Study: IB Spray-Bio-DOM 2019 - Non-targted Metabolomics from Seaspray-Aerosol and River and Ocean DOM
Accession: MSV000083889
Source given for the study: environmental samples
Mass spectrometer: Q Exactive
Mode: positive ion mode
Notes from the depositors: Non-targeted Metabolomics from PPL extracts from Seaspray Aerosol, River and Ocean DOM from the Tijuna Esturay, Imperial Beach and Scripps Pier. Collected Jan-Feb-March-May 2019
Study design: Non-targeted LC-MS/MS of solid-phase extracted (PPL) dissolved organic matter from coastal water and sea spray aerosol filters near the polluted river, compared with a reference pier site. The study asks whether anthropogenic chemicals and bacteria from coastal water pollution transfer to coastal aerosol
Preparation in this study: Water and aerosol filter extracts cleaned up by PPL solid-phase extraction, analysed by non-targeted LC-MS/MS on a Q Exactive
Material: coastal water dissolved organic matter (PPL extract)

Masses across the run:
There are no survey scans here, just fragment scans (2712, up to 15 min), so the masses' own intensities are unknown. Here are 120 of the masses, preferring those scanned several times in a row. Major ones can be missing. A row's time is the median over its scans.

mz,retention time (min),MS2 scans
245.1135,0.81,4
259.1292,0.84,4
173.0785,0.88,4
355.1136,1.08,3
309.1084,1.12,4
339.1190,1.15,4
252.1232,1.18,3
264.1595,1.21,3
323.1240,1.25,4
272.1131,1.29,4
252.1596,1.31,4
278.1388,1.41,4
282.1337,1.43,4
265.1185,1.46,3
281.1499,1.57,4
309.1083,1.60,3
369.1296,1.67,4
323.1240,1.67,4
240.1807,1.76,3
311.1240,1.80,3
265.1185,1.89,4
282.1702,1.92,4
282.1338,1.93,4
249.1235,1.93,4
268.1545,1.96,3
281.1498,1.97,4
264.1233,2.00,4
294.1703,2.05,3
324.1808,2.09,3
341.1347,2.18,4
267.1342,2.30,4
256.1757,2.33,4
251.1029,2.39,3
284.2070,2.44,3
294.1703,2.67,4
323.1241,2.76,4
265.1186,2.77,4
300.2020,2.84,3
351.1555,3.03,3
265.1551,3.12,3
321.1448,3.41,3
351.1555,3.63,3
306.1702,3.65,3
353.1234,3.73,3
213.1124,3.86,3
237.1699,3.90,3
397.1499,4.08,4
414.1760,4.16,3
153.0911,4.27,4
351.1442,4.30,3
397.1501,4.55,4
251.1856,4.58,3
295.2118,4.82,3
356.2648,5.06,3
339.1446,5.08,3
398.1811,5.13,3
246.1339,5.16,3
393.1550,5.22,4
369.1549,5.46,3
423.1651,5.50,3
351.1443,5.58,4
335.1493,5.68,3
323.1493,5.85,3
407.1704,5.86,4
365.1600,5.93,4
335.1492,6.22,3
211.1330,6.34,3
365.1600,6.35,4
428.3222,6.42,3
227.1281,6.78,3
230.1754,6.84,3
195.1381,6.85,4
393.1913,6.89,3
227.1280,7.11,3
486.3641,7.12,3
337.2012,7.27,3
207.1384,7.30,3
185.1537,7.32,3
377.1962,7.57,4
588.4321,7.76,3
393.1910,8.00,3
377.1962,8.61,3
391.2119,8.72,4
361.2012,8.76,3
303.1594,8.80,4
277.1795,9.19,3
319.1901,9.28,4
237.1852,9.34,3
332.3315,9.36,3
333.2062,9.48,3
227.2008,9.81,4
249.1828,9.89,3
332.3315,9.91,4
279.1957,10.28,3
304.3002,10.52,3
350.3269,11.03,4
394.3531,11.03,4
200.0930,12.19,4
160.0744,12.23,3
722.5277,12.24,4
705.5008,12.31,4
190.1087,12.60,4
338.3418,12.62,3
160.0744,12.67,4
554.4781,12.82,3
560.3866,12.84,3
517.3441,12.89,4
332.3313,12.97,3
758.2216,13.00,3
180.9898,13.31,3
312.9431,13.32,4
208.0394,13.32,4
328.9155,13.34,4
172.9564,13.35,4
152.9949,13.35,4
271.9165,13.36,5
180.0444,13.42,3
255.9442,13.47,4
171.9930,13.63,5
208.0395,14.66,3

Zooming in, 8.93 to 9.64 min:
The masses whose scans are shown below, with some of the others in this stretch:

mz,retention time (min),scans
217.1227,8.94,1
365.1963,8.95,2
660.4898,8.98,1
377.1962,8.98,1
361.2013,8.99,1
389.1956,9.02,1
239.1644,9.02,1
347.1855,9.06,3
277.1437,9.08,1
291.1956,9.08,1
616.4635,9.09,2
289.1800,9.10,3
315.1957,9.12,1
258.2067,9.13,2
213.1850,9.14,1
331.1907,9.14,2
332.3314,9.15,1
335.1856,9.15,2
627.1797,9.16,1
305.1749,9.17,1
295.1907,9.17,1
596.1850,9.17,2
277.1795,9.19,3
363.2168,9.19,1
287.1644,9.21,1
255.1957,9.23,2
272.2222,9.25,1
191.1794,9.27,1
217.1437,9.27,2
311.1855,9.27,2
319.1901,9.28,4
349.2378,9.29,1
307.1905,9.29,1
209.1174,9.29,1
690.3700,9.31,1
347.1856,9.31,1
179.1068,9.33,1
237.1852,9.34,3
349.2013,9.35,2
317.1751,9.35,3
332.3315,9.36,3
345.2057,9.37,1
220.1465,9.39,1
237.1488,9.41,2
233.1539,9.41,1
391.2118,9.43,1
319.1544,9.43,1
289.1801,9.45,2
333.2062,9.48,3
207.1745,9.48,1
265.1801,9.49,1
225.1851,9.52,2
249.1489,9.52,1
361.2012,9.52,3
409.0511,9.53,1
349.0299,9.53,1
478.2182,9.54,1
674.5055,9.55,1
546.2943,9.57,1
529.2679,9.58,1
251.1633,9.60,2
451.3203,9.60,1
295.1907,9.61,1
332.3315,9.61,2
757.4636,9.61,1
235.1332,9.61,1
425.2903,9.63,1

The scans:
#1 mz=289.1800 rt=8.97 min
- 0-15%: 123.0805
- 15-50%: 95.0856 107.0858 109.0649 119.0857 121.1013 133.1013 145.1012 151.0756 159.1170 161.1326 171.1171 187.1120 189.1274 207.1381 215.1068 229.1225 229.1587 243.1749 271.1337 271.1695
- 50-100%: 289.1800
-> The ion is C18H25O3+.
Peaks: 289.1800: precursor | 271.1695: C18H23O2+ (H2O lost) | 243.1749: C17H23O+ (CH2O2 lost) | 229.1587: C16H21O+ (C2H4O2 lost) | 229.1225: C15H17O2+ (C3H8O lost) | 215.1068: C14H15O2+ (C4H10O lost) | 207.1381: C13H19O2+ (C5H6O lost) | 189.1274: C13H17O+ | 187.1120: C13H15O+ | 171.1171: C13H15+ | 161.1326: C12H17+ | 159.1170: C12H15+ | 151.0756: C9H11O2+ | 145.1012: C11H13+ | 133.1013: C10H13+ | 123.0805: C8H11O+ | 121.1013: C9H13+ | 119.0857: C9H11+ | 109.0649: C7H9O+ | 107.0858: C8H11+ | 95.0856: C7H11+

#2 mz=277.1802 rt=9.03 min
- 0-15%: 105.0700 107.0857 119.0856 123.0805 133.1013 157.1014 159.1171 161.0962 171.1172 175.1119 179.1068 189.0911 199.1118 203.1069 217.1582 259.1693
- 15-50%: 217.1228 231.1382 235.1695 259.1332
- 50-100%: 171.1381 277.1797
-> The ion is C17H25O3+.
Peaks: 277.1797: precursor | 259.1693: C17H23O2+ (H2O lost) | 235.1695: C15H23O2+ (C2H2O lost) | 231.1382: C15H19O2+ (C2H6O lost) | 217.1582: C15H21O+ (C2H4O2 lost) | 217.1228: C14H17O2+ (C3H8O lost) | 203.1069: C13H15O2+ (C4H10O lost) | 199.1118: C14H15O+ | 189.0911: C12H13O2+ (C5H12O lost) | 179.1068: C11H15O2+ (C6H10O lost) | 175.1119: C12H15O+ | 171.1381: C10H19O2+ | 171.1172: C13H15+ | 161.0962: C11H13O+ | 159.1171: C12H15+ | 157.1014: C12H13+ | 133.1013: C10H13+ | 123.0805: C8H11O+ | 119.0856: C9H11+ | 107.0857: C8H11+ | 105.0700: C8H9+

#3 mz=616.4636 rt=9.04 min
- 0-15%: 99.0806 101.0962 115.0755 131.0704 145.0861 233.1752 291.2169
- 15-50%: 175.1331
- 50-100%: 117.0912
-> [M+NH4]+ of C30H62O11: PPG (10), CC(O)COC(C)COC(C)COC(C)COC(C)COC(C)COC(C)COC(C)COC(C)COC(C)CO, or an isomer much like it.
Peaks: 233.1752: C12H25O4+ | 175.1331: C9H19O3+ | 145.0861: C7H13O3+ | 131.0704: C6H11O3+ | 117.0912: C6H13O2+ | 115.0755: C6H11O2+ | 101.0962: C6H13O+ | 99.0806: C6H11O+
Chance of each structure for C30H62O11 [M+NH4]+: PPG (10), CC(O)COC(C)COC(C)COC(C)COC(C)COC(C)COC(C)COC(C)COC(C)COC(C)CO: 0.48 | CC(O)COC(C)COC(C)COC(C)COC(C)COCC(C)OCC(C)OCC(C)OCC(C)OCC(C)O: 0.10 | not listed: 0.42

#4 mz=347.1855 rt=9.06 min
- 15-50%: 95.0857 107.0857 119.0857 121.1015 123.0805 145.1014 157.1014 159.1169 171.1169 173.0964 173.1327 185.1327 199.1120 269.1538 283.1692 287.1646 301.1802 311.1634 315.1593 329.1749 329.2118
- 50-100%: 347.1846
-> The ion is C20H27O5+.
Peaks: 347.1846: precursor | 329.1749: C20H25O4+ (H2O lost) | 315.1593: C19H23O4+ (CH4O lost) | 301.1802: C19H25O3+ (CH2O2 lost) | 287.1646: C18H23O3+ (C2H4O2 lost) | 283.1692: C19H23O2+ (CH2O2 + H2O lost) | 269.1538: C18H21O2+ (C2H6O3 lost) | 199.1120: C14H15O+ | 185.1327: C14H17+ | 173.1327: C13H17+ | 173.0964: C12H13O+ | 171.1169: C13H15+ | 159.1169: C12H15+ | 157.1014: C12H13+ | 145.1014: C11H13+ | 123.0805: C8H11O+ | 121.1015: C9H13+ | 119.0857: C9H11+ | 107.0857: C8H11+ | 95.0857: C7H11+

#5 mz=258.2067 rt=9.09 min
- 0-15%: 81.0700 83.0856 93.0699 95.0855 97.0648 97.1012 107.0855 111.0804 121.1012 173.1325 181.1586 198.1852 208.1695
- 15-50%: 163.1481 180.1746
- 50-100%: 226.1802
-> The ion is C14H28NO3+.
Peaks: 226.1802: C13H24NO2+ (CH4O lost) | 208.1695: C13H22NO+ | 198.1852: C12H24NO+ (C2H4O2 lost) | 181.1586: C12H21O+ (C2H7NO2 lost) | 180.1746: C12H22N+ (C2H6O3 lost) | 173.1325: C13H17+ | 163.1481: C12H19+ | 121.1012: C9H13+ | 107.0855: C8H11+ | 97.1012: C7H13+ | 95.0855: C7H11+ | 93.0699: C7H9+ | 83.0856: C6H11+ | 81.0700: C6H9+

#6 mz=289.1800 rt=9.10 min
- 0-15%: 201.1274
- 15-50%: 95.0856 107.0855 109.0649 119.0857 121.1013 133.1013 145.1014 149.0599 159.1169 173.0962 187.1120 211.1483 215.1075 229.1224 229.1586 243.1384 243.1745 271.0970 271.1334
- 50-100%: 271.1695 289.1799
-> The ion is C18H25O3+.
Peaks: 289.1799: precursor | 271.1695: C18H23O2+ (H2O lost) | 243.1745: C17H23O+ (CH2O2 lost) | 243.1384: C16H19O2+ (C2H6O lost) | 229.1586: C16H21O+ (C2H4O2 lost) | 229.1224: C15H17O2+ (C3H8O lost) | 215.1075: C14H15O2+ (C4H10O lost) | 211.1483: C16H19+ (C2H6O3 lost) | 201.1274: C14H17O+ (C4H8O2 lost) | 187.1120: C13H15O+ | 173.0962: C12H13O+ | 159.1169: C12H15+ | 149.0599: C9H9O2+ | 145.1014: C11H13+ | 133.1013: C10H13+ | 121.1013: C9H13+ | 119.0857: C9H11+ | 109.0649: C7H9O+ | 107.0855: C8H11+ | 95.0856: C7H11+

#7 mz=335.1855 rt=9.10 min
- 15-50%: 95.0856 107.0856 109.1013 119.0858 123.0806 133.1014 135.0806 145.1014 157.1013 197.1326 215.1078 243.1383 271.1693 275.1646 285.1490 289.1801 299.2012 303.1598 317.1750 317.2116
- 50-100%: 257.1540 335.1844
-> The ion is C19H27O5+.
Peaks: 335.1844: precursor | 317.1750: C19H25O4+ (H2O lost) | 303.1598: C18H23O4+ (CH4O lost) | 289.1801: C18H25O3+ (CH2O2 lost) | 285.1490: C18H21O3+ | 275.1646: C17H23O3+ (C2H4O2 lost) | 271.1693: C18H23O2+ (CH2O2 + H2O lost) | 257.1540: C17H21O2+ (C2H6O3 lost) | 243.1383: C16H19O2+ (C3H8O3 lost) | 215.1078: C14H15O2+ | 197.1326: C15H17+ | 157.1013: C12H13+ | 145.1014: C11H13+ | 135.0806: C9H11O+ | 133.1014: C10H13+ | 123.0806: C8H11O+ | 119.0858: C9H11+ | 109.1013: C8H13+ | 107.0856: C8H11+ | 95.0856: C7H11+

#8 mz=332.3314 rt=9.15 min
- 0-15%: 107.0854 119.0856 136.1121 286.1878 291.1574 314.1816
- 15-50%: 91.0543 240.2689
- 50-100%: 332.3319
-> [M]+ of C23H42N: Benzyl-dimethyl-tetradecylammonium, CCCCCCCCCCCCCC[N+](C)(C)Cc1ccccc1, or an isomer much like it. Likely class: Benzene and substituted derivatives.
Peaks: 332.3319: precursor | 240.2689: C16H34N+ (C7H8 lost) | 136.1121: C9H14N+ | 119.0856: C9H11+ | 91.0543: C7H7+

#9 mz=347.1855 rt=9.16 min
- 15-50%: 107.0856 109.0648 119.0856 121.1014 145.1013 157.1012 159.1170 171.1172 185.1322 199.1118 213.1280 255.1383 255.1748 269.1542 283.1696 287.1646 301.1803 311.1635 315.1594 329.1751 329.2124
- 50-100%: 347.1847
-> The ion is C20H27O5+.
Peaks: 347.1847: precursor | 329.1751: C20H25O4+ (H2O lost) | 315.1594: C19H23O4+ (CH4O lost) | 311.1635: C20H23O3+ (2 H2O lost) | 301.1803: C19H25O3+ (CH2O2 lost) | 287.1646: C18H23O3+ (C2H4O2 lost) | 283.1696: C19H23O2+ (CH2O2 + H2O lost) | 269.1542: C18H21O2+ (C2H6O3 lost) | 255.1748: C18H23O+ (C2H4O4 lost) | 255.1383: C17H19O2+ (C3H8O3 lost) | 213.1280: C15H17O+ | 199.1118: C14H15O+ | 185.1322: C14H17+ | 171.1172: C13H15+ | 159.1170: C12H15+ | 157.1012: C12H13+ | 145.1013: C11H13+ | 121.1014: C9H13+ | 119.0856: C9H11+ | 109.0648: C7H9O+ | 107.0856: C8H11+

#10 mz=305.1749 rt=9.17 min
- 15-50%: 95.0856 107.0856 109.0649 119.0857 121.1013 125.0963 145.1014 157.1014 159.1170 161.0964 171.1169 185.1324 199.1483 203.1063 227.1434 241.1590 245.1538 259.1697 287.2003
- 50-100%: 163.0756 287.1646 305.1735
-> The ion is C18H25O4+.
Peaks: 305.1735: precursor | 287.1646: C18H23O3+ (H2O lost) | 259.1697: C17H23O2+ (CH2O2 lost) | 245.1538: C16H21O2+ (C2H4O2 lost) | 241.1590: C17H21O+ (CH2O2 + H2O lost) | 227.1434: C16H19O+ (C2H6O3 lost) | 203.1063: C13H15O2+ | 199.1483: C15H19+ | 185.1324: C14H17+ | 171.1169: C13H15+ | 163.0756: C10H11O2+ | 161.0964: C11H13O+ | 159.1170: C12H15+ | 157.1014: C12H13+ | 145.1014: C11H13+ | 125.0963: C8H13O+ | 121.1013: C9H13+ | 119.0857: C9H11+ | 109.0649: C7H9O+ | 107.0856: C8H11+ | 95.0856: C7H11+

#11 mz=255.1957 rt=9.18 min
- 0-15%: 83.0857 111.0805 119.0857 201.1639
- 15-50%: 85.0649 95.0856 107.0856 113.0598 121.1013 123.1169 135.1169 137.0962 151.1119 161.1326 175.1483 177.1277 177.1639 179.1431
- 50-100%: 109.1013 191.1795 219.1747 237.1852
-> The ion is C15H27O3+.
Peaks: 237.1852: C15H25O2+ (H2O lost) | 219.1747: C15H23O+ (2 H2O lost) | 201.1639: C15H21+ (3 H2O lost) | 191.1795: C14H23+ (CH2O2 + H2O lost) | 179.1431: C12H19O+ (C3H8O2 lost) | 177.1639: C13H21+ (C2H6O3 lost) | 177.1277: C12H17O+ | 175.1483: C13H19+ | 161.1326: C12H17+ | 151.1119: C10H15O+ | 137.0962: C9H13O+ | 135.1169: C10H15+ | 123.1169: C9H15+ | 121.1013: C9H13+ | 119.0857: C9H11+ | 113.0598: C6H9O2+ | 111.0805: C7H11O+ | 109.1013: C8H13+ | 107.0856: C8H11+ | 95.0856: C7H11+ | 85.0649: C5H9O+ | 83.0857: C6H11+

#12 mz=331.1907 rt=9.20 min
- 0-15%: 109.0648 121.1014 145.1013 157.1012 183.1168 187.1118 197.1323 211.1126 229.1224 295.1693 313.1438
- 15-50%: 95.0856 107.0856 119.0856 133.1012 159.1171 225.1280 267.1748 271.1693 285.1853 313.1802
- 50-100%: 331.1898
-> The ion is C20H27O4+.
Peaks: 331.1898: precursor | 313.1802: C20H25O3+ (H2O lost) | 295.1693: C20H23O2+ (2 H2O lost) | 285.1853: C19H25O2+ (CH2O2 lost) | 271.1693: C18H23O2+ (C2H4O2 lost) | 267.1748: C19H23O+ (CH2O2 + H2O lost) | 229.1224: C15H17O2+ | 225.1280: C16H17O+ | 211.1126: C15H15O+ | 197.1323: C15H17+ | 187.1118: C13H15O+ | 183.1168: C14H15+ | 159.1171: C12H15+ | 157.1012: C12H13+ | 145.1013: C11H13+ | 133.1012: C10H13+ | 121.1014: C9H13+ | 119.0856: C9H11+ | 109.0648: C7H9O+ | 107.0856: C8H11+ | 95.0856: C7H11+

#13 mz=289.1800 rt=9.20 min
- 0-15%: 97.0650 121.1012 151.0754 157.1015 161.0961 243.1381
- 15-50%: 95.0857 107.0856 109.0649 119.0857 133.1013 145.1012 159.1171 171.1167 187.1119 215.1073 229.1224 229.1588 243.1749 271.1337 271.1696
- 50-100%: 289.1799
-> The ion is C18H25O3+.
Peaks: 289.1799: precursor | 271.1696: C18H23O2+ (H2O lost) | 243.1749: C17H23O+ (CH2O2 lost) | 243.1381: C16H19O2+ (C2H6O lost) | 229.1588: C16H21O+ (C2H4O2 lost) | 229.1224: C15H17O2+ (C3H8O lost) | 215.1073: C14H15O2+ (C4H10O lost) | 187.1119: C13H15O+ | 171.1167: C13H15+ | 161.0961: C11H13O+ | 159.1171: C12H15+ | 157.1015: C12H13+ | 151.0754: C9H11O2+ | 145.1012: C11H13+ | 133.1013: C10H13+ | 121.1012: C9H13+ | 119.0857: C9H11+ | 109.0649: C7H9O+ | 107.0856: C8H11+ | 97.0650: C6H9O+ | 95.0857: C7H11+

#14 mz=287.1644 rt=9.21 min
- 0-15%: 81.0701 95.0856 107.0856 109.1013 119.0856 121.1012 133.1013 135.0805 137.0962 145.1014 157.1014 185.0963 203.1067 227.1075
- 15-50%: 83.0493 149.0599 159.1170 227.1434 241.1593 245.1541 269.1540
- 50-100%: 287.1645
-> The ion is C18H23O3+.
Peaks: 287.1645: precursor | 269.1540: C18H21O2+ (H2O lost) | 245.1541: C16H21O2+ (C2H2O lost) | 241.1593: C17H21O+ (CH2O2 lost) | 227.1434: C16H19O+ (C2H4O2 lost) | 227.1075: C15H15O2+ (C3H8O lost) | 203.1067: C13H15O2+ (C5H8O lost) | 185.0963: C13H13O+ | 159.1170: C12H15+ | 157.1014: C12H13+ | 149.0599: C9H9O2+ | 145.1014: C11H13+ | 137.0962: C9H13O+ | 135.0805: C9H11O+ | 133.1013: C10H13+ | 121.1012: C9H13+ | 119.0856: C9H11+ | 109.1013: C8H13+ | 107.0856: C8H11+ | 95.0856: C7H11+ | 83.0493: C5H7O+ | 81.0701: C6H9+

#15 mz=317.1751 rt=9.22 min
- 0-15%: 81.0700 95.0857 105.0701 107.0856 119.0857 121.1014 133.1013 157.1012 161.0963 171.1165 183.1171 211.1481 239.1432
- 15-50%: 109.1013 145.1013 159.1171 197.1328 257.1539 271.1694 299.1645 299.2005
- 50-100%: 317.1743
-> The ion is C19H25O4+.
Peaks: 317.1743: precursor | 299.1645: C19H23O3+ (H2O lost) | 271.1694: C18H23O2+ (CH2O2 lost) | 257.1539: C17H21O2+ (C2H4O2 lost) | 239.1432: C17H19O+ (C2H6O3 lost) | 211.1481: C16H19+ | 197.1328: C15H17+ | 183.1171: C14H15+ | 171.1165: C13H15+ | 161.0963: C11H13O+ | 159.1171: C12H15+ | 157.1012: C12H13+ | 145.1013: C11H13+ | 133.1013: C10H13+ | 121.1014: C9H13+ | 119.0857: C9H11+ | 109.1013: C8H13+ | 107.0856: C8H11+ | 105.0701: C8H9+ | 95.0857: C7H11+ | 81.0700: C6H9+

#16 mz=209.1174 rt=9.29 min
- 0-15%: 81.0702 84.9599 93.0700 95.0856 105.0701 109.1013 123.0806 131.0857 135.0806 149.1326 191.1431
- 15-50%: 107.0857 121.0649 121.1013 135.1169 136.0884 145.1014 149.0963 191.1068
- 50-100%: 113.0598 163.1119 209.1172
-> The ion is C12H17O3+.
Peaks: 209.1172: precursor | 191.1068: C12H15O2+ (H2O lost) | 163.1119: C11H15O+ (CH2O2 lost) | 149.0963: C10H13O+ (C2H4O2 lost) | 145.1014: C11H13+ (CH2O2 + H2O lost) | 136.0884: C9H12O+• | 135.1169: C10H15+ (C2H2O3 lost) | 135.0806: C9H11O+ (C3H6O2 lost) | 131.0857: C10H11+ (C2H6O3 lost) | 123.0806: C8H11O+ (C4H6O2 lost) | 121.1013: C9H13+ (C3H4O3 lost) | 121.0649: C8H9O+ (C4H8O2 lost) | 113.0598: C6H9O2+ (C6H8O lost) | 109.1013: C8H13+ | 107.0857: C8H11+ | 105.0701: C8H9+ | 95.0856: C7H11+ | 93.0700: C7H9+ | 81.0702: C6H9+

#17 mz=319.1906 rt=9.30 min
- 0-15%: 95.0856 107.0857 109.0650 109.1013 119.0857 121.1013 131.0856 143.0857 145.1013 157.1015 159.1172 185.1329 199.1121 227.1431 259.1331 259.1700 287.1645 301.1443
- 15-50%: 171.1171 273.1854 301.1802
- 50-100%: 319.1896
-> The ion is C19H27O4+.
Peaks: 319.1896: precursor | 301.1802: C19H25O3+ (H2O lost) | 287.1645: C18H23O3+ (CH4O lost) | 273.1854: C18H25O2+ (CH2O2 lost) | 259.1700: C17H23O2+ (C2H4O2 lost) | 259.1331: C16H19O3+ (C3H8O lost) | 227.1431: C16H19O+ (C3H8O3 lost) | 199.1121: C14H15O+ | 185.1329: C14H17+ | 171.1171: C13H15+ | 159.1172: C12H15+ | 157.1015: C12H13+ | 145.1013: C11H13+ | 143.0857: C11H11+ | 131.0856: C10H11+ | 121.1013: C9H13+ | 119.0857: C9H11+ | 109.1013: C8H13+ | 109.0650: C7H9O+ | 107.0857: C8H11+ | 95.0856: C7H11+

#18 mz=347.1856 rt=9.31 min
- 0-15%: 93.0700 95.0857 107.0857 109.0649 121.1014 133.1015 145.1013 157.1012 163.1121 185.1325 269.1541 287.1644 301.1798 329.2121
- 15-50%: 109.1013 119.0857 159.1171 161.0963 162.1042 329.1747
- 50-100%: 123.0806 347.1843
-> The ion is C20H27O5+.
Peaks: 347.1843: precursor | 329.1747: C20H25O4+ (H2O lost) | 301.1798: C19H25O3+ (CH2O2 lost) | 287.1644: C18H23O3+ (C2H4O2 lost) | 269.1541: C18H21O2+ (C2H6O3 lost) | 185.1325: C14H17+ | 163.1121: C11H15O+ | 162.1042: C11H14O+• | 161.0963: C11H13O+ | 159.1171: C12H15+ | 157.1012: C12H13+ | 145.1013: C11H13+ | 133.1015: C10H13+ | 123.0806: C8H11O+ | 121.1014: C9H13+ | 119.0857: C9H11+ | 109.1013: C8H13+ | 109.0649: C7H9O+ | 107.0857: C8H11+ | 95.0857: C7H11+ | 93.0700: C7H9+

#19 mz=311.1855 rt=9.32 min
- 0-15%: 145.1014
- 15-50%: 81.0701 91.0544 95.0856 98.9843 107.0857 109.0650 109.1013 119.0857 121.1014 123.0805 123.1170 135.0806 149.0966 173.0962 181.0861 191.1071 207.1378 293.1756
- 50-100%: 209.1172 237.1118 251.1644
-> The ion is C17H27O5+.
Peaks: 293.1756: C17H25O4+ (H2O lost) | 251.1644: C15H23O3+ (C2H4O2 lost) | 237.1118: C13H17O4+ (C4H10O lost) | 209.1172: C12H17O3+ | 207.1378: C13H19O2+ | 191.1071: C12H15O2+ | 181.0861: C10H13O3+ | 149.0966: C10H13O+ | 145.1014: C11H13+ | 135.0806: C9H11O+ | 123.1170: C9H15+ | 123.0805: C8H11O+ | 121.1014: C9H13+ | 119.0857: C9H11+ | 109.1013: C8H13+ | 109.0650: C7H9O+ | 107.0857: C8H11+ | 95.0856: C7H11+ | 91.0544: C7H7+ | 81.0701: C6H9+

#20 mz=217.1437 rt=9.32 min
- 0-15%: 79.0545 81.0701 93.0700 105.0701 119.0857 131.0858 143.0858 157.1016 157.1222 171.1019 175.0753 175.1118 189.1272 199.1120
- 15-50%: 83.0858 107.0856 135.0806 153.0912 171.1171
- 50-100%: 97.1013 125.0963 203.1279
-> C11H21O4+; most likely C11H20O4 as [M+H]+. No structure assigned.
Peaks: 203.1279: C10H19O4+ (CH2 lost) | 157.1222: C9H17O2+ (C2H4O2 lost) | 153.0912: C9H13O2+ | 135.0806: C9H11O+ | 131.0858: C10H11+ | 125.0963: C8H13O+ (C3H8O3 lost) | 119.0857: C9H11+ | 107.0856: C8H11+ | 105.0701: C8H9+ | 97.1013: C7H13+ | 93.0700: C7H9+ | 83.0858: C6H11+ | 81.0701: C6H9+ | 79.0545: C6H7+
Chance of each structure for C11H20O4 [M+H]+: Dimethyl azelate, COC(=O)CCCCCCCC(=O)OC: 0.56 | 10-Methoxy-10-oxodecanoic acid, COC(=O)CCCCCCCCC(=O)O: 0.04 | not listed: 0.40

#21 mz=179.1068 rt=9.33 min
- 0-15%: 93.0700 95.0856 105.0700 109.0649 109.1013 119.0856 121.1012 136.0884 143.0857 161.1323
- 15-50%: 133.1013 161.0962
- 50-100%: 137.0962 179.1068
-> The ion is C11H15O2+. Likely class: Organooxygen compounds.
Peaks: 179.1068: precursor | 161.0962: C11H13O+ (H2O lost) | 143.0857: C11H11+ (2 H2O lost) | 137.0962: C9H13O+ (C2H2O lost) | 133.1013: C10H13+ (CH2O2 lost) | 121.1012: C9H13+ (C2H2O2 lost) | 119.0856: C9H11+ (C2H4O2 lost) | 109.1013: C8H13+ (C3H2O2 lost) | 109.0649: C7H9O+ (C4H6O lost) | 105.0700: C8H9+ (C3H6O2 lost) | 95.0856: C7H11+ (C4H4O2 lost)

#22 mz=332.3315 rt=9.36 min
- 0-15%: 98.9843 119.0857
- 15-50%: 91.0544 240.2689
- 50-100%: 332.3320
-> The ion is C23H42N+.
Peaks: 332.3320: precursor | 240.2689: C16H34N+ (C7H8 lost) | 119.0857: C9H11+ | 91.0544: C7H7+

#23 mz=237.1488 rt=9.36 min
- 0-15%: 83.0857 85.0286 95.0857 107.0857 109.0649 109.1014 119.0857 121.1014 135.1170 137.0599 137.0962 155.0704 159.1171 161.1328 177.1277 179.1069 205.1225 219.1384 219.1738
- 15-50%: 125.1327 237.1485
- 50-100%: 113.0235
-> The ion is C14H21O3+.
Peaks: 237.1485: precursor | 219.1384: C14H19O2+ (H2O lost) | 205.1225: C13H17O2+ (CH4O lost) | 179.1069: C11H15O2+ (C3H6O lost) | 177.1277: C12H17O+ (C2H4O2 lost) | 161.1328: C12H17+ (C2H4O3 lost) | 159.1171: C12H15+ (C2H6O3 lost) | 155.0704: C8H11O3+ (C6H10 lost) | 137.0962: C9H13O+ | 137.0599: C8H9O2+ | 135.1170: C10H15+ | 125.1327: C9H17+ | 121.1014: C9H13+ | 119.0857: C9H11+ | 113.0235: C5H5O3+ | 109.1014: C8H13+ | 109.0649: C7H9O+ | 107.0857: C8H11+ | 95.0857: C7H11+ | 85.0286: C4H5O2+ | 83.0857: C6H11+

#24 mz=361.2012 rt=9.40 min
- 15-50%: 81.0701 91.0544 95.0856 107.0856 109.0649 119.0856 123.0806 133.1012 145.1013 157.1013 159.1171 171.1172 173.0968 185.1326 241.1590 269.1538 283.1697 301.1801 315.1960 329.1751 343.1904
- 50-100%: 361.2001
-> The ion is C21H29O5+.
Peaks: 361.2001: precursor | 343.1904: C21H27O4+ (H2O lost) | 329.1751: C20H25O4+ (CH4O lost) | 315.1960: C20H27O3+ (CH2O2 lost) | 301.1801: C19H25O3+ (C2H4O2 lost) | 283.1697: C19H23O2+ (C2H6O3 lost) | 269.1538: C18H21O2+ (C3H8O3 lost) | 241.1590: C17H21O+ | 185.1326: C14H17+ | 173.0968: C12H13O+ | 171.1172: C13H15+ | 159.1171: C12H15+ | 157.1013: C12H13+ | 145.1013: C11H13+ | 133.1012: C10H13+ | 123.0806: C8H11O+ | 119.0856: C9H11+ | 109.0649: C7H9O+ | 107.0856: C8H11+ | 95.0856: C7H11+ | 91.0544: C7H7+ | 81.0701: C6H9+

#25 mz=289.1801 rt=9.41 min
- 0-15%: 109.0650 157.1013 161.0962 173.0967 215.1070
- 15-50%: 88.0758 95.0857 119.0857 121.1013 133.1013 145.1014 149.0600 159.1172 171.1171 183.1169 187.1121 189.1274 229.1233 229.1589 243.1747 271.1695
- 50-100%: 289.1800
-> The ion is C18H25O3+.
Peaks: 289.1800: precursor | 271.1695: C18H23O2+ (H2O lost) | 243.1747: C17H23O+ (CH2O2 lost) | 229.1589: C16H21O+ (C2H4O2 lost) | 229.1233: C15H17O2+ (C3H8O lost) | 215.1070: C14H15O2+ (C4H10O lost) | 189.1274: C13H17O+ | 187.1121: C13H15O+ | 183.1169: C14H15+ | 173.0967: C12H13O+ | 171.1171: C13H15+ | 161.0962: C11H13O+ | 159.1172: C12H15+ | 157.1013: C12H13+ | 149.0600: C9H9O2+ | 145.1014: C11H13+ | 133.1013: C10H13+ | 121.1013: C9H13+ | 119.0857: C9H11+ | 109.0650: C7H9O+ | 95.0857: C7H11+

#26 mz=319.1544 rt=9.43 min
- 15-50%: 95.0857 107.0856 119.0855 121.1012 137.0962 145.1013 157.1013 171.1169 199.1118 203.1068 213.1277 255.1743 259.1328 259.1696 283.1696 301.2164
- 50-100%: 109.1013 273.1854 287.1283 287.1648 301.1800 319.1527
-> The ion is C18H23O5+.
Peaks: 319.1527: precursor | 287.1283: C17H19O4+ (CH4O lost) | 259.1328: C16H19O3+ (C2H4O2 lost) | 213.1277: C15H17O+ | 203.1068: C13H15O2+ | 199.1118: C14H15O+ | 171.1169: C13H15+ | 157.1013: C12H13+ | 145.1013: C11H13+ | 137.0962: C9H13O+ | 121.1012: C9H13+ | 119.0855: C9H11+ | 109.1013: C8H13+ | 107.0856: C8H11+ | 95.0857: C7H11+

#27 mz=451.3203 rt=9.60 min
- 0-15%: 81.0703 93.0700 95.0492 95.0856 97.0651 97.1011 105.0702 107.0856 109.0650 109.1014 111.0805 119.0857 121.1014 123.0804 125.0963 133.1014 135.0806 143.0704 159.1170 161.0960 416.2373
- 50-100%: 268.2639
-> By mass alone: 143.0704 C7H11O3+, 135.0806 C9H11O+, 133.1014 C10H13+, 123.0804 C8H11O+, 121.1014 C9H13+, 111.0805 C7H11O+, 109.1014 C8H13+, 109.0650 C7H9O+, 107.0856 C8H11+, 95.0856 C7H11+, 93.0700 C7H9+. Ranked ion formulas (unconfirmed): C22H47N2O5S+ 0.15.

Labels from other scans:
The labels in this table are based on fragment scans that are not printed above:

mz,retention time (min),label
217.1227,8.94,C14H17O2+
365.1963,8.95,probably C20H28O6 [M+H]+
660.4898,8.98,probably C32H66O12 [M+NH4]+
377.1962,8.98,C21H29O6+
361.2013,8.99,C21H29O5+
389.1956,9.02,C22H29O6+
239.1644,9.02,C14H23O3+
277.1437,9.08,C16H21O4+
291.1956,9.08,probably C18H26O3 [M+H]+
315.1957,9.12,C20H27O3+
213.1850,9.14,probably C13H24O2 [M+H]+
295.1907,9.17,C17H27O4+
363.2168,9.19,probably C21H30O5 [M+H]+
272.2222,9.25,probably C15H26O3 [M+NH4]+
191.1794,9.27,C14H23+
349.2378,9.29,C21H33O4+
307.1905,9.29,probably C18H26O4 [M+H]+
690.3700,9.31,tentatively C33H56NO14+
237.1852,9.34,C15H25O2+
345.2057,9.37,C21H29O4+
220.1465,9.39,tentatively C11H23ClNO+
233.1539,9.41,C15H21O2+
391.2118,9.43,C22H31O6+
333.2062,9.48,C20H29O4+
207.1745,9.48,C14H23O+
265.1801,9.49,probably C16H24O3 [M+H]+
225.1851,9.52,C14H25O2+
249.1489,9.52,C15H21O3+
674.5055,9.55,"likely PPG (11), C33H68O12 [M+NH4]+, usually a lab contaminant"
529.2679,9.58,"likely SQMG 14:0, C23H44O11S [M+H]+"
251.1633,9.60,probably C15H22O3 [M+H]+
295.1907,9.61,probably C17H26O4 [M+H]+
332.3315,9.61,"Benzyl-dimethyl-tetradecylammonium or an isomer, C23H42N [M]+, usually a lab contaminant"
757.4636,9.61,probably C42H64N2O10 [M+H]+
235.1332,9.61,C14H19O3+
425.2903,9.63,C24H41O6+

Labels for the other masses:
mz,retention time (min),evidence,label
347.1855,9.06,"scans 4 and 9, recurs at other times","C20H27O5+ (perhaps background, or a peak's tail)"
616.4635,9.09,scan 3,"PPG (10) or an isomer, C30H62O11 [M+NH4]+, usually a lab contaminant"
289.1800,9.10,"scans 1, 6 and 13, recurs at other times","C18H25O3+ (perhaps background, or a peak's tail)"
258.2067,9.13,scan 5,C14H28NO3+
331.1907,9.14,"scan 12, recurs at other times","C20H27O4+ (perhaps background, or a peak's tail)"
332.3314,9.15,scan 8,"Benzyl-dimethyl-tetradecylammonium or an isomer, C23H42N [M]+, usually a lab contaminant"
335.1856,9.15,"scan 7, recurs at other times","C19H27O5+ (perhaps background, or a peak's tail)"
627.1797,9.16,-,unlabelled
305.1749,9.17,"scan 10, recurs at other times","C18H25O4+ (perhaps background, or a peak's tail)"
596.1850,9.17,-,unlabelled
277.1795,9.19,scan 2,C17H25O3+
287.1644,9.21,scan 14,C18H23O3+
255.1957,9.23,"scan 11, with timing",probably [M+H]+ of the molecule that gives 272.2222 (C15H26O3)
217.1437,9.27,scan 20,probably C11H20O4 [M+H]+
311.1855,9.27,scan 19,C17H27O5+
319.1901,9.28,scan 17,C19H27O4+
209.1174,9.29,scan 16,C12H17O3+
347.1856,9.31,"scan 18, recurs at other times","C20H27O5+ (perhaps background, or a peak's tail)"
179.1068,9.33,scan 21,C11H15O2+
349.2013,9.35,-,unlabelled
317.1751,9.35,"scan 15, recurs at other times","C19H25O4+ (perhaps background, or a peak's tail)"
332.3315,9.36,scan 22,C23H42N+
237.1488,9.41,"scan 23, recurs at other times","C14H21O3+ (perhaps background, or a peak's tail)"
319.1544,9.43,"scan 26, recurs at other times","C18H23O5+ (perhaps background, or a peak's tail)"
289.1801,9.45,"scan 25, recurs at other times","C18H25O3+ (perhaps background, or a peak's tail)"
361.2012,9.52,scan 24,C21H29O5+
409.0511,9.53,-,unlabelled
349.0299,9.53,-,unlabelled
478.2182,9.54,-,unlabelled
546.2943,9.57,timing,probably [M+NH4]+ of the molecule that gives 529.2679 (likely SQMG 14:0)
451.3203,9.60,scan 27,unlabelled

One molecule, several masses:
- At 9.25 min, 2 masses probably come from one molecule, C15H26O3: 272.2222 [M+NH4]+ and 255.1957 [M+H]+.
- At 9.58 min, 2 masses probably come from one molecule, likely SQMG 14:0 (C23H44O11S): 529.2679 [M+H]+ and 546.2943 [M+NH4]+.